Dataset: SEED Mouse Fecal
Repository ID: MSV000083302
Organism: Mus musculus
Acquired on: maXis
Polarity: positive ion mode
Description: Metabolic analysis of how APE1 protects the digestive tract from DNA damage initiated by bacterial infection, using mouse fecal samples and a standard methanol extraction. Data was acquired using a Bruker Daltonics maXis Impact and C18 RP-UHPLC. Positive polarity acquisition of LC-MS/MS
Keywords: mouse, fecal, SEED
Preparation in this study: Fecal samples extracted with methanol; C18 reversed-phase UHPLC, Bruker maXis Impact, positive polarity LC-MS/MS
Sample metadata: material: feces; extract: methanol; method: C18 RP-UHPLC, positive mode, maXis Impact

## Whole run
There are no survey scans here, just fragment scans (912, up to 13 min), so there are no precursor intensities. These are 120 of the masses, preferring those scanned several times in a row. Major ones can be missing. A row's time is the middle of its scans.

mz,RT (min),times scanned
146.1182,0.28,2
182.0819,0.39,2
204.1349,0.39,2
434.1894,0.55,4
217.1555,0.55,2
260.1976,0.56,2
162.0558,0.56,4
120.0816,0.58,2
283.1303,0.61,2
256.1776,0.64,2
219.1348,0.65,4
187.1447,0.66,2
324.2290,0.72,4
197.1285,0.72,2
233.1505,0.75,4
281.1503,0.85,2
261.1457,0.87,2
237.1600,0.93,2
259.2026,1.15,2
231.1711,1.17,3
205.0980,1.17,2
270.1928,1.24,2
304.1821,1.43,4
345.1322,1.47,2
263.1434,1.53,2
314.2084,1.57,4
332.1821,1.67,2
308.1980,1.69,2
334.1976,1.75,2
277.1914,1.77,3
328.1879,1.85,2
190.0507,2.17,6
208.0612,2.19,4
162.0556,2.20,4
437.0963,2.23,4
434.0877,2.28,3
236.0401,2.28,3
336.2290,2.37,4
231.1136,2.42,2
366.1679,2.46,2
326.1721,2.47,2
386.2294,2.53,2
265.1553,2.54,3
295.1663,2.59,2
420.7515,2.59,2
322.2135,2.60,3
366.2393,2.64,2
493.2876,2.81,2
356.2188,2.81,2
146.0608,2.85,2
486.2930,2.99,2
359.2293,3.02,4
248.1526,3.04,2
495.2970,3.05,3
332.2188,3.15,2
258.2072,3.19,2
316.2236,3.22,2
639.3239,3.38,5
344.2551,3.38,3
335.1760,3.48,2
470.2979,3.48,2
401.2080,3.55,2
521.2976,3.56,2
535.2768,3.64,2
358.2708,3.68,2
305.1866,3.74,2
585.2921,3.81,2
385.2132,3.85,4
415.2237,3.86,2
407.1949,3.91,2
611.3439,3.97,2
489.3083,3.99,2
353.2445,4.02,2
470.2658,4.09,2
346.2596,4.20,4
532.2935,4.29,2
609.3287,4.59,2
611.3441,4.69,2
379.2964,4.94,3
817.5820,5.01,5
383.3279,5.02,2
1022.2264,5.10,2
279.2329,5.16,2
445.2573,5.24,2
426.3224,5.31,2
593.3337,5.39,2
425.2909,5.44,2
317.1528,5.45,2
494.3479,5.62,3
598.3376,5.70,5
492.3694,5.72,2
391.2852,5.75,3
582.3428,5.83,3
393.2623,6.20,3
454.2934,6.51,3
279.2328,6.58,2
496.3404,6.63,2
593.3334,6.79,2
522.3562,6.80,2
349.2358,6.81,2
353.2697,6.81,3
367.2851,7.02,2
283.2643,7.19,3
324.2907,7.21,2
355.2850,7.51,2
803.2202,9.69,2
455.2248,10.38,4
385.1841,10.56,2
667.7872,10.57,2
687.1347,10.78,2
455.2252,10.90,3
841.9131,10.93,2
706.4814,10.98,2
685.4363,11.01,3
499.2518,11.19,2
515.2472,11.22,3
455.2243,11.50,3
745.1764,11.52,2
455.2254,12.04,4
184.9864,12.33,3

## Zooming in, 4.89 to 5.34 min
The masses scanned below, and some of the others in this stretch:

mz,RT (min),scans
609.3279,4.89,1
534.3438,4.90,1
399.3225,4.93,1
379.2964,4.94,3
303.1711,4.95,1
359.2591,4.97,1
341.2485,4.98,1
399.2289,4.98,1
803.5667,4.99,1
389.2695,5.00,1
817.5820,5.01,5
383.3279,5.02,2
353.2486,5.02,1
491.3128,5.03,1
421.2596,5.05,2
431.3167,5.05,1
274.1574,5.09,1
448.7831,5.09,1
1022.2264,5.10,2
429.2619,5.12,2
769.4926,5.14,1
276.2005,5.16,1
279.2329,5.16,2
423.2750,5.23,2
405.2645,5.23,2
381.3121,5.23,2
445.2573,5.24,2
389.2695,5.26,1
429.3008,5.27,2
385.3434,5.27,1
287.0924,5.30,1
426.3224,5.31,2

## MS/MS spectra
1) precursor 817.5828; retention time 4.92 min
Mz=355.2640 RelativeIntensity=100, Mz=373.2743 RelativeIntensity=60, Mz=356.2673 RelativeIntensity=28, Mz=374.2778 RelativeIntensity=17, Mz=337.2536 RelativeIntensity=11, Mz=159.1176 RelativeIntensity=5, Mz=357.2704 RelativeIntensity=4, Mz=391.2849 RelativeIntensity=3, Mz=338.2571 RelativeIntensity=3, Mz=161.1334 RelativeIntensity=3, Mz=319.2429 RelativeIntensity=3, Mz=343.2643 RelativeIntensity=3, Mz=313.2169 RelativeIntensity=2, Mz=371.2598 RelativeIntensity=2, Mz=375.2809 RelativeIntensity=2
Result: Composition C48H81O10+; not identified further. Likely class: Steroids and steroid derivatives.
Annotated peaks: 373.2743 C24H37O3+; 355.2640 C24H35O2+; 337.2536 C24H33O+; 159.1176 C12H15+

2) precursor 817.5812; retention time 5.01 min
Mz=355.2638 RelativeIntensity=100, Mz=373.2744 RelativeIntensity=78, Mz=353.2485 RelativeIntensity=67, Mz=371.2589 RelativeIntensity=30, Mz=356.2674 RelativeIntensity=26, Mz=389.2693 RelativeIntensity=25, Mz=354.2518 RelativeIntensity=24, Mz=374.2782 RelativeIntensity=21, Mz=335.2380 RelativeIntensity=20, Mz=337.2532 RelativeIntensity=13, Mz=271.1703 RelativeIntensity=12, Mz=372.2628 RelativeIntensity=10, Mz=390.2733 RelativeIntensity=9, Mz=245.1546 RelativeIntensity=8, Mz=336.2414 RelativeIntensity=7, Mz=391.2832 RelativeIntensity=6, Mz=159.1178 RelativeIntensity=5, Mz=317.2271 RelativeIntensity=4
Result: Composition C48H81O10+; not identified further.
Annotated peaks: 389.2693 C24H37O4+; 373.2744 C24H37O3+; 371.2589 C24H35O3+; 355.2638 C24H35O2+; 353.2485 C24H33O2+; 337.2532 C24H33O+; 335.2380 C24H31O+; 317.2271 C24H29+; 271.1703 C18H23O2+; 245.1546 C16H21O2+; 159.1178 C12H15+

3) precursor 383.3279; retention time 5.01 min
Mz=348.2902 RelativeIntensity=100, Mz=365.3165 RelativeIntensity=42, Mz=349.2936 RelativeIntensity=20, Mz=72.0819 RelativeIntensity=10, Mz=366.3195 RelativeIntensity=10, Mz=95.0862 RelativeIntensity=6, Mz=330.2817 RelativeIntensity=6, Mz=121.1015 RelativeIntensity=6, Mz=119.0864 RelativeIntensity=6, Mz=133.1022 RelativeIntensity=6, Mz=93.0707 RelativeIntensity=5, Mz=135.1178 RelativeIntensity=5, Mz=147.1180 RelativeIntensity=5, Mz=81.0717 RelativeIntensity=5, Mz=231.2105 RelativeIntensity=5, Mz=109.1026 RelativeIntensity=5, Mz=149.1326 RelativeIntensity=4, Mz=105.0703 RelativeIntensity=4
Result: C22H43N2O3+; most likely C22H42N2O3 as [M+H]+. No structure assigned.
Annotated peaks: 365.3165 C22H41N2O2+ (H2O lost); 348.2902 C22H38NO2+ (H2O + NH3 lost); 330.2817 C22H36NO+ (2 H2O + NH3 lost); 149.1326 C11H17+; 147.1180 C11H15+; 135.1178 C10H15+; 133.1022 C10H13+; 121.1015 C9H13+; 119.0864 C9H11+; 109.1026 C8H13+; 95.0862 C7H11+; 93.0707 C7H9+; 72.0819 C4H10N+

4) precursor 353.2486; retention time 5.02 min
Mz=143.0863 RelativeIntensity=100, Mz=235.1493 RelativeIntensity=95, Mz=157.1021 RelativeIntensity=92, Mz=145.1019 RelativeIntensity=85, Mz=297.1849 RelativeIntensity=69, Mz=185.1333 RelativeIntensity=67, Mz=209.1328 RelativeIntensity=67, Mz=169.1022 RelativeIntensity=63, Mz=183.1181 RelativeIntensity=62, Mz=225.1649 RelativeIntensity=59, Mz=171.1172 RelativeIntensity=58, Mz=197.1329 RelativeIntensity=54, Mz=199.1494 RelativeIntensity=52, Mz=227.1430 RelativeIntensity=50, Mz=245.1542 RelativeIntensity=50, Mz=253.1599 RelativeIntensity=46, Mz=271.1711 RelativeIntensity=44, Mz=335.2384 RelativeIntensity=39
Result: Composition C24H33O2+; not identified further. Likely class: Steroids and steroid derivatives.
Annotated peaks: 335.2384 C24H31O+ (H2O lost); 271.1711 C18H23O2+ (C6H10 lost); 253.1599 C18H21O+; 245.1542 C16H21O2+; 235.1493 C18H19+; 225.1649 C17H21+; 209.1328 C16H17+; 199.1494 C15H19+; 197.1329 C15H17+; 185.1333 C14H17+; 183.1181 C14H15+; 171.1172 C13H15+; 169.1022 C13H13+; 157.1021 C12H13+; 145.1019 C11H13+; 143.0863 C11H11+

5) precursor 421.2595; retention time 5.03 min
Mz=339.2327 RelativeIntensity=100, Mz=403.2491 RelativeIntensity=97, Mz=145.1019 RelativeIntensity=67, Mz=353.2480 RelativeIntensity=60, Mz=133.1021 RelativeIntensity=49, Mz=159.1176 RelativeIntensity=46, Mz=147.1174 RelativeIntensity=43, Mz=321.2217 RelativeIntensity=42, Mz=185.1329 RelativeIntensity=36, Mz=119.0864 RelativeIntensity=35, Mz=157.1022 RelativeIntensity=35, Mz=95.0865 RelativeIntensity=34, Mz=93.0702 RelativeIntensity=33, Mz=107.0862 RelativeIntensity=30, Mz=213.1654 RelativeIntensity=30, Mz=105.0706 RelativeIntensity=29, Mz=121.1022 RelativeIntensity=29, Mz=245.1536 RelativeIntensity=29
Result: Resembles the [M+H-H2O]+ spectrum of 3-alpha-7-beta-12-keto (CC(CCC(=O)O)C1CCC2C3C(O)CC4CC(O)CCC4(C)C3CC(=O)C12C, m/z 389.2686); the precursor differs by +O2. Ion formula C24H37O6+. The link is tentative.
Annotated peaks: 403.2491 C24H35O5+ (H2O lost); 339.2327 C23H31O2+; 245.1536 C16H21O2+; 213.1654 C16H21+; 185.1329 C14H17+; 159.1176 C12H15+; 157.1022 C12H13+; 147.1174 C11H15+; 145.1019 C11H13+; 133.1021 C10H13+; 121.1022 C9H13+; 119.0864 C9H11+; 107.0862 C8H11+; 105.0706 C8H9+

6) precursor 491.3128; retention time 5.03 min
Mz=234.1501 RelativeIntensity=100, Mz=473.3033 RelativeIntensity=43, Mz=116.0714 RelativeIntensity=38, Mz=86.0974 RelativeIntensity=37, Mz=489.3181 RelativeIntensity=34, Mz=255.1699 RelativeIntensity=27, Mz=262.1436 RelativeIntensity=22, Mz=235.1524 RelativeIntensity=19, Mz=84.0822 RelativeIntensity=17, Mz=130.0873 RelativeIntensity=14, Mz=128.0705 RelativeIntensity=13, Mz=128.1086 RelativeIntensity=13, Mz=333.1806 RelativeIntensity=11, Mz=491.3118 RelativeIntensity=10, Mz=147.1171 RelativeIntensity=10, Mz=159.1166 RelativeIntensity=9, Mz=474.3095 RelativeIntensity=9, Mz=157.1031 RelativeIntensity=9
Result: Best ion formula, uncertain: C27H43N2O6+.
Annotated peaks: 491.3118 C27H43N2O6+ (precursor); 473.3033 C27H41N2O5+ (H2O lost); 234.1501 C14H20NO2+; 147.1171 C11H15+; 130.0873 C6H12NO2+; 128.1086 C7H14NO+; 128.0705 C6H10NO2+; 116.0714 C5H10NO2+; 86.0974 C5H12N+; 84.0822 C5H10N+

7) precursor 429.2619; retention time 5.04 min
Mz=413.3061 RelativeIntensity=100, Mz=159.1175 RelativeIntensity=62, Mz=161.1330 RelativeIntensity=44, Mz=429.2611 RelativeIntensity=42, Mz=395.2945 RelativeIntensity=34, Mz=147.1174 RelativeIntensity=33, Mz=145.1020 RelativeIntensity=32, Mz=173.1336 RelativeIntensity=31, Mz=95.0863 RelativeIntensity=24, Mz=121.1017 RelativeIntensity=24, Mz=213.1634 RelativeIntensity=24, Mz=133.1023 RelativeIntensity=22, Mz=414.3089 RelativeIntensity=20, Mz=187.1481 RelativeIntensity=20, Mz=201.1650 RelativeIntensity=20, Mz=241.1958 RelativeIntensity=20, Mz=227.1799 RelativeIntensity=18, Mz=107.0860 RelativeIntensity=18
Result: C24H38NaO5+; most likely C24H38O5 as [M+Na]+. No structure assigned. Likely class: Steroids and steroid derivatives.
Chance of each structure for C24H38O5 [M+Na]+: 3alpha,6beta,7beta-Trihydroxy-5beta-chol-22-en-24-oic Acid, CC(C=CC(=O)O)C1CCC2C3C(O)C(O)C4CC(O)CCC4(C)C3CCC12C, p=7%; 3-Dehydrocholic acid, CC(CCC(=O)O)C1CCC2C3C(O)CC4CC(=O)CCC4(C)C3CC(O)C12C, p=6%; something else, p=87%
Annotated peaks: 429.2611 C24H38NaO5+ (precursor); 241.1958 C18H25+; 227.1799 C17H23+; 201.1650 C15H21+; 173.1336 C13H17+; 161.1330 C12H17+; 159.1175 C12H15+; 147.1174 C11H15+; 145.1020 C11H13+; 133.1023 C10H13+; 121.1017 C9H13+; 107.0860 C8H11+; 95.0863 C7H11+

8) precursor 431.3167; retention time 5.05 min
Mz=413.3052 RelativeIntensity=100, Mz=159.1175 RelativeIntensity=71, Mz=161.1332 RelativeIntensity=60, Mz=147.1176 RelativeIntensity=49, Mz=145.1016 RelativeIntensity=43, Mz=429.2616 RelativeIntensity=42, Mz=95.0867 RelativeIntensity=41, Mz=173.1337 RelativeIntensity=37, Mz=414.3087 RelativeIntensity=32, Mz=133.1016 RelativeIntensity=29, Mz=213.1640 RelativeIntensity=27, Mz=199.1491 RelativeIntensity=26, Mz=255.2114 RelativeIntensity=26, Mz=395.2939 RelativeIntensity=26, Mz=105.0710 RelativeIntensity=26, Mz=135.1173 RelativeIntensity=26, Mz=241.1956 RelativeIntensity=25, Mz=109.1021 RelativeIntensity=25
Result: Composition C27H43O4+; not identified further. Likely class: Steroids and steroid derivatives.
Annotated peaks: 413.3052 C27H41O3+ (H2O lost); 255.2114 C19H27+; 241.1956 C18H25+; 213.1640 C16H21+; 199.1491 C15H19+; 173.1337 C13H17+; 161.1332 C12H17+; 159.1175 C12H15+; 147.1176 C11H15+; 145.1016 C11H13+; 135.1173 C10H15+; 133.1016 C10H13+; 109.1021 C8H13+; 105.0710 C8H9+; 95.0867 C7H11+

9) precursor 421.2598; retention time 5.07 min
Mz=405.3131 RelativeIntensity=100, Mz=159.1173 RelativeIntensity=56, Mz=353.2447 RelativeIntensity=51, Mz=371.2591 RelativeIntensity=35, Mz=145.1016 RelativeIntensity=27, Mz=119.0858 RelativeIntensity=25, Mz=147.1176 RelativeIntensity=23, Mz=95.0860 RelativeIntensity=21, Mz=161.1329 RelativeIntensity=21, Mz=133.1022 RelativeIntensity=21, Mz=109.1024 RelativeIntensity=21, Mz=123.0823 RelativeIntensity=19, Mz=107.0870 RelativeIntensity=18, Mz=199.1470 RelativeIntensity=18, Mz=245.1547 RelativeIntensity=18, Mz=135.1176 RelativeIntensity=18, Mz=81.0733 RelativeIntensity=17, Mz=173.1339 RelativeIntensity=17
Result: Best ion formula, uncertain: C24H37O6+.

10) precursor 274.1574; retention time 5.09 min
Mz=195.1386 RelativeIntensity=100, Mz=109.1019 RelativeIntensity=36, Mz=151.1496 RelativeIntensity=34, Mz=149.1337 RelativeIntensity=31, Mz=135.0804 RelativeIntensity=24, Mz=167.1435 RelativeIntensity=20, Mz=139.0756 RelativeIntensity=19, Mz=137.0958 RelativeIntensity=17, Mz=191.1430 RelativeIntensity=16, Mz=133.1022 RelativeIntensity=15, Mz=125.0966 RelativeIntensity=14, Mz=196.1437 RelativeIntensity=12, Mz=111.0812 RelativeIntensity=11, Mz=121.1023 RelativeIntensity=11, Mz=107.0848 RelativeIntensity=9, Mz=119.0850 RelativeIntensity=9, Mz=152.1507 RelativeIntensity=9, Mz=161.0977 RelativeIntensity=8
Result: Low-mass fragments fit 151.1496 C11H19+, 149.1337 C11H17+, 133.1022 C10H13+, 121.1023 C9H13+, 111.0812 C7H11O+, 109.1019 C8H13+.

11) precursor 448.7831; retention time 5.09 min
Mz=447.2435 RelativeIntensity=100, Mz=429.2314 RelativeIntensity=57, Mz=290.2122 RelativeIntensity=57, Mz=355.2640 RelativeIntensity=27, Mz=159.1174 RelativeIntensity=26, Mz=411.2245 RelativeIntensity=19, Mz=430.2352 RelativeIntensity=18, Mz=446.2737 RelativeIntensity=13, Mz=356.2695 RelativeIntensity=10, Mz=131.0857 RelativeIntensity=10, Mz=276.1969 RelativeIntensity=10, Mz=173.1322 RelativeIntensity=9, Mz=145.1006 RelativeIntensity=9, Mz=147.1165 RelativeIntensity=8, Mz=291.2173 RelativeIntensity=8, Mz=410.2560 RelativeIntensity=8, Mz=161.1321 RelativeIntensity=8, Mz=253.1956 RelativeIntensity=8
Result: Low-mass fragments fit 159.1174 C12H15+, 131.0857 C10H11+.

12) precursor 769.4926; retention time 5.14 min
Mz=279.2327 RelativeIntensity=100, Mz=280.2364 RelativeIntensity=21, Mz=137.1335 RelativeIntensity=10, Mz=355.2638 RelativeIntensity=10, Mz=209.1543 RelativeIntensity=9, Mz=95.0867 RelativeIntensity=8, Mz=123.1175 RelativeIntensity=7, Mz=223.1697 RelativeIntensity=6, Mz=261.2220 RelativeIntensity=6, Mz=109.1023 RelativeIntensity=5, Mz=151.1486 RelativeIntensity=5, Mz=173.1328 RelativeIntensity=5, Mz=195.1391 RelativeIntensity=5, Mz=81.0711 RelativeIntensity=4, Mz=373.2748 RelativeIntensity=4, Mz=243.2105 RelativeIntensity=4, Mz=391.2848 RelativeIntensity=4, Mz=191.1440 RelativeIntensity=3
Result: Low-mass fragments fit 173.1328 C13H17+, 151.1486 C11H19+, 137.1335 C10H17+, 123.1175 C9H15+, 109.1023 C8H13+, 95.0867 C7H11+.

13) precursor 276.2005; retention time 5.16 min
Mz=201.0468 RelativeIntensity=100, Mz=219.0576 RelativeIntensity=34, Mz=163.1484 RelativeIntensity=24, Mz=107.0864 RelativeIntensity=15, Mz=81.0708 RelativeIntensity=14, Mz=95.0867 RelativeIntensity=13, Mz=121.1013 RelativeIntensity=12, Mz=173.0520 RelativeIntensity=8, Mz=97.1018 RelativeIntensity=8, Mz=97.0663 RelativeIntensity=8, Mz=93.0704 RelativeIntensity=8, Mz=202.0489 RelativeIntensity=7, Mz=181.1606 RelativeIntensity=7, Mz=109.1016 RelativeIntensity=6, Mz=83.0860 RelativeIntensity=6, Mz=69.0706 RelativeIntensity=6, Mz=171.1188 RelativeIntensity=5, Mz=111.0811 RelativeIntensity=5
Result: Low-mass fragments fit 97.1018 C7H13+, 83.0860 C6H11+, 69.0706 C5H9+.

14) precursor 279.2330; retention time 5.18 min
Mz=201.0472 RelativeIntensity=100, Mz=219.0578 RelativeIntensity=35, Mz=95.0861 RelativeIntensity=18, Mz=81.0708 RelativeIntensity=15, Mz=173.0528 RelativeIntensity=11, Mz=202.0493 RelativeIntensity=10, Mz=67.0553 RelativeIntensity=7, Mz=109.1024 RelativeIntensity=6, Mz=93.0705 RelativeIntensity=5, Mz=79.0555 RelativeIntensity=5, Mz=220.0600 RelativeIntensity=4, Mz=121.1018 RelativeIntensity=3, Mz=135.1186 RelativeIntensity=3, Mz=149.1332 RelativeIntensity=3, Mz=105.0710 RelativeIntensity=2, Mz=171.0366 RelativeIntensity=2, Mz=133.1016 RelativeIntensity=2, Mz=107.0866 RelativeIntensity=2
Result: Composition C18H31O2+; not identified further. Some main peaks are unassigned, so the spectrum may be mixed.

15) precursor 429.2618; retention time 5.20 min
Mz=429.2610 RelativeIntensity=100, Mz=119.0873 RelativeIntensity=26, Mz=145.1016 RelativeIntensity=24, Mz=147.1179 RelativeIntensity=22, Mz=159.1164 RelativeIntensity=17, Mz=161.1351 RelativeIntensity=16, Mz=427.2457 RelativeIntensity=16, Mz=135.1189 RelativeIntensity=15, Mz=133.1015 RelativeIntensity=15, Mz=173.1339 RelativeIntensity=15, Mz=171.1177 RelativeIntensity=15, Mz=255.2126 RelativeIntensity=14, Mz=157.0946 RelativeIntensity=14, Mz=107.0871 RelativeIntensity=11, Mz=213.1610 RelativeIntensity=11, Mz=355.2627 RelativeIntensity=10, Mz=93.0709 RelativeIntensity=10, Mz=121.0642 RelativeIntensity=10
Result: Best ion formula, uncertain: C24H38NaO5+. This scan alone may not settle the call.

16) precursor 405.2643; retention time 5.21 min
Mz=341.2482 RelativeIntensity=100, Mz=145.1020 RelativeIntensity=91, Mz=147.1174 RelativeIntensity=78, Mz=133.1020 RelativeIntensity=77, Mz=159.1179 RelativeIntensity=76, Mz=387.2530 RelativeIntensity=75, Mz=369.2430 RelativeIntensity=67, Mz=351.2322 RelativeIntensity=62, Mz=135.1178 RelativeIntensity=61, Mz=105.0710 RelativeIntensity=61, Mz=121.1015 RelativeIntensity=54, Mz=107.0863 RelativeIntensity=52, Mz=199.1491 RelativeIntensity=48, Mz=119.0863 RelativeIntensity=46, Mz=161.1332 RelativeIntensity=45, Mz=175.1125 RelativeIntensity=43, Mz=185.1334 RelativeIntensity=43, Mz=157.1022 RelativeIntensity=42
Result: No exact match. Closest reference: 1beta,3alpha,7alpha-Trihydroxy-5beta-cholan-24-oic Acid, CC(CCC(=O)O)C1CCC2C3C(O)CC4CC(O)CC(O)C4(C)C3CCC12C ([M+H-2H2O]+ 373.2737), shifted by +31.9898 (+O2). That gives C24H37O5+. The link is tentative.
Annotated peaks: 387.2530 C24H35O4+ (H2O lost); 369.2430 C24H33O3+ (2 H2O lost); 351.2322 C24H31O2+ (3 H2O lost); 199.1491 C15H19+; 185.1334 C14H17+; 175.1125 C12H15O+; 161.1332 C12H17+; 159.1179 C12H15+; 157.1022 C12H13+; 147.1174 C11H15+; 145.1020 C11H13+; 135.1178 C10H15+; 133.1020 C10H13+; 121.1015 C9H13+; 119.0863 C9H11+; 107.0863 C8H11+; 105.0710 C8H9+

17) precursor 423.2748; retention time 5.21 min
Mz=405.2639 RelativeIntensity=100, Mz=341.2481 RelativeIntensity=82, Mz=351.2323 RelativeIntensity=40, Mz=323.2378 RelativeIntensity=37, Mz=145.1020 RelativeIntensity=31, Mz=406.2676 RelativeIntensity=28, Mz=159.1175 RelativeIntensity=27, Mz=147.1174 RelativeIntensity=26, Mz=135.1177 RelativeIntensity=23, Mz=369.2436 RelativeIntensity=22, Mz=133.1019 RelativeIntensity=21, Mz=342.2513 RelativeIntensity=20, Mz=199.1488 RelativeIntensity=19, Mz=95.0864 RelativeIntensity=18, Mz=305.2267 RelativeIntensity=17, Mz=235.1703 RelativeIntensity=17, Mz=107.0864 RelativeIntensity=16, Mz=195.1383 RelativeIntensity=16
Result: Level 3: related to the [M+H]+ ion of 12-Ketolithocholic acid, CC(CCC(=O)O)C1CCC2C3CCC4CC(O)CCC4(C)C3CC(=O)C12C, with +O2 (+31.9898 Da). So [M+H]+ of C24H38O6. The scaffold is a hypothesis.
Annotated peaks: 405.2639 C24H37O5+ (H2O lost); 369.2436 C24H33O3+ (3 H2O lost); 351.2323 C24H31O2+; 341.2481 C23H33O2+; 199.1488 C15H19+; 195.1383 C12H19O2+; 159.1175 C12H15+; 147.1174 C11H15+; 145.1020 C11H13+; 135.1177 C10H15+; 133.1019 C10H13+; 107.0864 C8H11+; 95.0864 C7H11+

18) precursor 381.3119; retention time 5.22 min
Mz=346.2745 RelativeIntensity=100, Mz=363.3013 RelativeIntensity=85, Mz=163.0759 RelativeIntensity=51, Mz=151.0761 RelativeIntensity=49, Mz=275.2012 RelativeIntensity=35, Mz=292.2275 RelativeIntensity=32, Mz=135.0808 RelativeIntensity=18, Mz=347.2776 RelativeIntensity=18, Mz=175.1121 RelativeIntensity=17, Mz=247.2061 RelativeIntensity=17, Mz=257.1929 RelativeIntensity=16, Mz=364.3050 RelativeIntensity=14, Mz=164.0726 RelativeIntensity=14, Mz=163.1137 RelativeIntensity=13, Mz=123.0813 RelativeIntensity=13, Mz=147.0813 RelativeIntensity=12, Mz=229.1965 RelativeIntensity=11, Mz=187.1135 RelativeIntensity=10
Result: Best ion formula, uncertain: C22H41N2O3+.
Annotated peaks: 363.3013 C22H39N2O2+ (H2O lost); 346.2745 C22H36NO2+ (H2O + NH3 lost); 292.2275 C18H30NO2+ (C4H11NO lost); 247.2061 C17H27O+; 187.1135 C13H15O+; 175.1121 C12H15O+; 163.0759 C10H11O2+; 151.0761 C9H11O2+; 147.0813 C10H11O+; 135.0808 C9H11O+; 123.0813 C8H11O+

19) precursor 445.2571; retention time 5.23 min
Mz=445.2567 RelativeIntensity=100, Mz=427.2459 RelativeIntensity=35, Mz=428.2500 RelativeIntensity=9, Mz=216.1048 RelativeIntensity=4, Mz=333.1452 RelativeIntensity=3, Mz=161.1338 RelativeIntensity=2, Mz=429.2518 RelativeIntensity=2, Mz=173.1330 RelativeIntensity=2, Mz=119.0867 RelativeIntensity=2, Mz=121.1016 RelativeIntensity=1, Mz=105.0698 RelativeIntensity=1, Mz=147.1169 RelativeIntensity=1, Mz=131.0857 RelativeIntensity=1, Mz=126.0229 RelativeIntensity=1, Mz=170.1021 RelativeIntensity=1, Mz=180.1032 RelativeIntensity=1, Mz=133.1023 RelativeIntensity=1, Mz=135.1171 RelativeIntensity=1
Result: Comes out with scan 17, and the two masses fit one molecule, C24H38O6, as [M+H]+ there and [M+Na]+ here. So this ion is probably C24H38NaO6+.
Annotated peaks: 445.2567 C24H38NaO6+ (precursor); 427.2459 C24H36NaO5+ (H2O lost); 173.1330 C13H17+; 161.1338 C12H17+; 121.1016 C9H13+; 119.0867 C9H11+

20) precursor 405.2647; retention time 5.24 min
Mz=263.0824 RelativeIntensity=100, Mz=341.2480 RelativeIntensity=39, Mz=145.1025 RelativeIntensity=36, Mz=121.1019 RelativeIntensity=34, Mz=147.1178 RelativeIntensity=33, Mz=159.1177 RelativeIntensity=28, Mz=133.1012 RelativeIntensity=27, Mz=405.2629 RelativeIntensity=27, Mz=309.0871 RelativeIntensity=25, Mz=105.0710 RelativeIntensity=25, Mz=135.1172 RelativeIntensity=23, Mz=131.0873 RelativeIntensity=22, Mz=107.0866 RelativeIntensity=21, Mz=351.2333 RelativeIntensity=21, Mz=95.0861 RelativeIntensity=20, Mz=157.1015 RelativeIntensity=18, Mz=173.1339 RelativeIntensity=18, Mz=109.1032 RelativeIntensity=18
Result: Appears at about the same time as scan 17, and together they fit one molecule, C24H38O6, as [M+H]+ there and [M+H-H2O]+ here. So this ion is probably C24H37O5+.
Chance of each structure for C24H36O5 [M+H]+: 6,7-diketolithocholic acid, CC(CCC(=O)O)C1CCC2C3C(=O)C(=O)C4CC(O)CCC4(C)C3CCC12C, p=4%; CC(CCC(=O)O)C1CCC2C3CCC4CC(O)C(=O)C(=O)C4(C)C3CCC12C, p=4%; 2beta,3beta-Dihydroxy-6-oxo-5alpha-chol-7-en-24-oic acid, CC(CCC(=O)O)C1CCC2C3=CC(=O)C4CC(O)C(O)CC4(C)C3CCC21C, p=4%; something else, p=88%
Annotated peaks: 405.2629 C24H37O5+ (precursor); 351.2333 C24H31O2+ (3 H2O lost); 341.2480 C23H33O2+ (CH2O2 + H2O lost); 173.1339 C13H17+; 159.1177 C12H15+; 157.1015 C12H13+; 147.1178 C11H15+; 145.1025 C11H13+; 135.1172 C10H15+; 133.1012 C10H13+; 121.1019 C9H13+; 107.0866 C8H11+; 105.0710 C8H9+; 95.0861 C7H11+

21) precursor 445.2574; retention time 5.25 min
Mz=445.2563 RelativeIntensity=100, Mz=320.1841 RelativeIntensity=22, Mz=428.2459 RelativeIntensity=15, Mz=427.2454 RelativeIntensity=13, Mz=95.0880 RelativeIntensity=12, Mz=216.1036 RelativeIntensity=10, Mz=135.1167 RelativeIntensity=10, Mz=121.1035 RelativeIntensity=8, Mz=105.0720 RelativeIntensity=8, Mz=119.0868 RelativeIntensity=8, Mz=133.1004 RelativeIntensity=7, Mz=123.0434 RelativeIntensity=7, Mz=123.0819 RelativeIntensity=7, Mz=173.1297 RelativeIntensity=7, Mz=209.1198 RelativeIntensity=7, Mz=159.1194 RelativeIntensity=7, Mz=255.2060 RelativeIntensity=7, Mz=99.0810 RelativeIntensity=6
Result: Appears at about the same time as scan 17, and together they fit one molecule, C24H38O6, as [M+H]+ there and [M+Na]+ here. The ion is then C24H38NaO6+.

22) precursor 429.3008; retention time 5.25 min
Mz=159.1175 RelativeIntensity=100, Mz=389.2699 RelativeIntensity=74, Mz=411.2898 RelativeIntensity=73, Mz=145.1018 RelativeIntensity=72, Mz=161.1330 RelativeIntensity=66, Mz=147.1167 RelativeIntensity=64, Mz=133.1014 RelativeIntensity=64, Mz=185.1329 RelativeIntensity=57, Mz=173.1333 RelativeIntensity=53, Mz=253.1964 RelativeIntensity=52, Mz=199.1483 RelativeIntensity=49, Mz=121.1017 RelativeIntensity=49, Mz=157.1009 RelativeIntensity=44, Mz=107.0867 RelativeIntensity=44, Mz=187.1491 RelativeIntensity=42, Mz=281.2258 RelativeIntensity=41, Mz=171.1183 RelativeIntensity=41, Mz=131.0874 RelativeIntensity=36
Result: Composition C27H41O4+; not identified further.
Annotated peaks: 411.2898 C27H39O3+ (H2O lost); 389.2699 C24H37O4+ (C3H4 lost); 253.1964 C19H25+; 199.1483 C15H19+; 187.1491 C14H19+; 185.1329 C14H17+; 173.1333 C13H17+; 171.1183 C13H15+; 161.1330 C12H17+; 159.1175 C12H15+; 147.1167 C11H15+; 145.1018 C11H13+; 133.1014 C10H13+; 121.1017 C9H13+; 107.0867 C8H11+

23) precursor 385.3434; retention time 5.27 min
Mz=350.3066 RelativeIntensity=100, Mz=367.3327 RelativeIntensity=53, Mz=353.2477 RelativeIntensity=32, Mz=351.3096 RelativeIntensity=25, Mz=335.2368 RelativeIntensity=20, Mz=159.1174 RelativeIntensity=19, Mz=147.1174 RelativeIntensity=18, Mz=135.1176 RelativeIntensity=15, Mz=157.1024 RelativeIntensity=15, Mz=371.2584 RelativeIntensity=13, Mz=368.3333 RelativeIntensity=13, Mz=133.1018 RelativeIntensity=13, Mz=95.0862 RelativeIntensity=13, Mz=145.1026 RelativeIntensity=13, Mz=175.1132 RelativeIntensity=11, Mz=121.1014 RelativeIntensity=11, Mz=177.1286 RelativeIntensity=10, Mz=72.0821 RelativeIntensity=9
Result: Best ion formula, uncertain: C22H45N2O3+.
Annotated peaks: 367.3327 C22H43N2O2+ (H2O lost); 350.3066 C22H40NO2+ (H2O + NH3 lost); 177.1286 C12H17O+; 175.1132 C12H15O+; 159.1174 C12H15+; 157.1024 C12H13+; 147.1174 C11H15+; 145.1026 C11H13+; 135.1176 C10H15+; 133.1018 C10H13+; 121.1014 C9H13+; 95.0862 C7H11+; 72.0821 C4H10N+

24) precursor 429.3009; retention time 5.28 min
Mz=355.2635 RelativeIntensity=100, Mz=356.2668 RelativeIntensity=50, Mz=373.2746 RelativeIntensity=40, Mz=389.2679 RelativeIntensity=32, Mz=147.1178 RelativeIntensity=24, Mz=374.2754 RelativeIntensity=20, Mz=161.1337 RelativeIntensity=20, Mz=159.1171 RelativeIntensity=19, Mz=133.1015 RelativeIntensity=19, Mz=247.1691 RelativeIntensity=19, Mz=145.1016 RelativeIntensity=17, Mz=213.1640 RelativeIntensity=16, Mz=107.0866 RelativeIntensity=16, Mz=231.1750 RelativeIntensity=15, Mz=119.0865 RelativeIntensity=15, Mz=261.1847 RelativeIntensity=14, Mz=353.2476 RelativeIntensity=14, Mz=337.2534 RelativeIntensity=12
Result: Composition C27H41O4+; not identified further. This scan alone may not settle the call.
Annotated peaks: 373.2746 C24H37O3+ (C3H4O lost); 355.2635 C24H35O2+ (C3H6O2 lost); 353.2476 C24H33O2+ (C3H8O2 lost); 337.2534 C24H33O+ (C3H8O3 lost); 231.1750 C16H23O+; 213.1640 C16H21+; 161.1337 C12H17+; 159.1171 C12H15+; 147.1178 C11H15+; 145.1016 C11H13+; 133.1015 C10H13+; 119.0865 C9H11+; 107.0866 C8H11+

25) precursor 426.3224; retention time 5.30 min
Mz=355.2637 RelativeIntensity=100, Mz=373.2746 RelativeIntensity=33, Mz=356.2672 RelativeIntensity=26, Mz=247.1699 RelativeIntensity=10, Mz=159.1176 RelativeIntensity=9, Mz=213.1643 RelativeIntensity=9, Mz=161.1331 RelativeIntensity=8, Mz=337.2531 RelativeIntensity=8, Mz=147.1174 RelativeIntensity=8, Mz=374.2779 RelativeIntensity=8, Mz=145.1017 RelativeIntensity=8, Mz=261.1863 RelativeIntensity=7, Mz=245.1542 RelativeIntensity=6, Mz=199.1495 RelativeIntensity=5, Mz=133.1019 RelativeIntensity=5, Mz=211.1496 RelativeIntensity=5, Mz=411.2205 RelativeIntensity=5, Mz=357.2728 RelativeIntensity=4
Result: Tentative: cholic acid (C24H40O5, [M+NH4]+), CC(CCC(=O)O)C1CCC2C3C(O)CC4CC(O)CCC4(C)C3CC(O)C12C, or a close isomer. Class: Steroids and steroid derivatives.
Annotated peaks: 373.2746 C24H37O3+ (2 H2O + NH3 lost); 355.2637 C24H35O2+; 337.2531 C24H33O+; 213.1643 C16H21+; 199.1495 C15H19+; 161.1331 C12H17+; 159.1176 C12H15+; 147.1174 C11H15+; 145.1017 C11H13+; 133.1019 C10H13+

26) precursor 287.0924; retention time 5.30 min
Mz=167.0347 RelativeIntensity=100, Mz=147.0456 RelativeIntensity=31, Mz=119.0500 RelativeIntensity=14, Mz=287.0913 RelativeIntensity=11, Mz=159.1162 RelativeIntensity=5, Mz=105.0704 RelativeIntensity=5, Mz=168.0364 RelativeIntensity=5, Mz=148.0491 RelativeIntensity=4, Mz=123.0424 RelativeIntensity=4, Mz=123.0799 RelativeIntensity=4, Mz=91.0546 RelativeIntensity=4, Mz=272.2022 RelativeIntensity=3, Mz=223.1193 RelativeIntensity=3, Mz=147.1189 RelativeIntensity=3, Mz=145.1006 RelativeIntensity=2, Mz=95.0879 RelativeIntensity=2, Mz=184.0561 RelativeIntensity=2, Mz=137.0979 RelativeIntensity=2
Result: [M+H]+, C16H14O5, COc1cc(O)c2c(c1)OC(c1ccc(O)cc1)CC2=O, Sakuranetin [level 2]. (Phenylpropanoids and polyketides > Flavonoids).
Annotated peaks: 287.0913 C16H15O5+ (precursor); 167.0347 C8H7O4+; 147.0456 C9H7O2+; 119.0500 C8H7O+; 91.0546 C7H7+ benzyl/tropylium

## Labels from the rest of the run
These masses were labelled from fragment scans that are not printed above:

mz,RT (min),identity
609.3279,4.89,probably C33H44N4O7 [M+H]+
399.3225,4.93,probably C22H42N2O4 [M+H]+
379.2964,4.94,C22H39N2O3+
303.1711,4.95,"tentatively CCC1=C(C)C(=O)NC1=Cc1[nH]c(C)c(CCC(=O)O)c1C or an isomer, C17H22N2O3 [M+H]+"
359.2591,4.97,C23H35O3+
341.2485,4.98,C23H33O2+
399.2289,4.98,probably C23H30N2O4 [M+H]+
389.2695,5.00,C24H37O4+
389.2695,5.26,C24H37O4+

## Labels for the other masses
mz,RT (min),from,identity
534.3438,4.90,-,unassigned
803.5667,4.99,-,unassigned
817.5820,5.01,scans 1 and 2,C48H81O10+
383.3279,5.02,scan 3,probably C22H42N2O3 [M+H]+
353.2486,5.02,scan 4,C24H33O2+
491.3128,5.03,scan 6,tentatively C27H43N2O6+
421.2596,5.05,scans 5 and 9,C24H37O6+
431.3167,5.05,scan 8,C27H43O4+
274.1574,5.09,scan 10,unassigned
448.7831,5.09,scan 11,unassigned
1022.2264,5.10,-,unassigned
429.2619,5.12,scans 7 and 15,probably C24H38O5 [M+Na]+
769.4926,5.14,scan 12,unassigned
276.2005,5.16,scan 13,unassigned
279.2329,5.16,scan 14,probably C18H31O2+ (the spectrum may be mixed)
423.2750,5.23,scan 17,probably C24H38O6 [M+H]+
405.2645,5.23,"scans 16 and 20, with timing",probably [M+H-H2O]+ of the molecule that gives 423.2750 (C24H38O6)
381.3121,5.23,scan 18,tentatively C22H41N2O3+
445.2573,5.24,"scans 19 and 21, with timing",probably [M+Na]+ of the molecule that gives 423.2750 (C24H38O6)
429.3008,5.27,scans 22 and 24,C27H41O4+
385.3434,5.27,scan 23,tentatively C22H45N2O3+
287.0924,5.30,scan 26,"putatively Sakuranetin, C16H14O5 [M+H]+"
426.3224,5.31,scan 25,"tentatively cholic acid or an isomer, C24H40O5 [M+NH4]+"

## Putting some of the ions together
- At 5.23 min, 3 masses probably come from one molecule, C24H38O6: 423.2750 [M+H]+, 445.2573 [M+Na]+ and 405.2645 [M+H-H2O]+.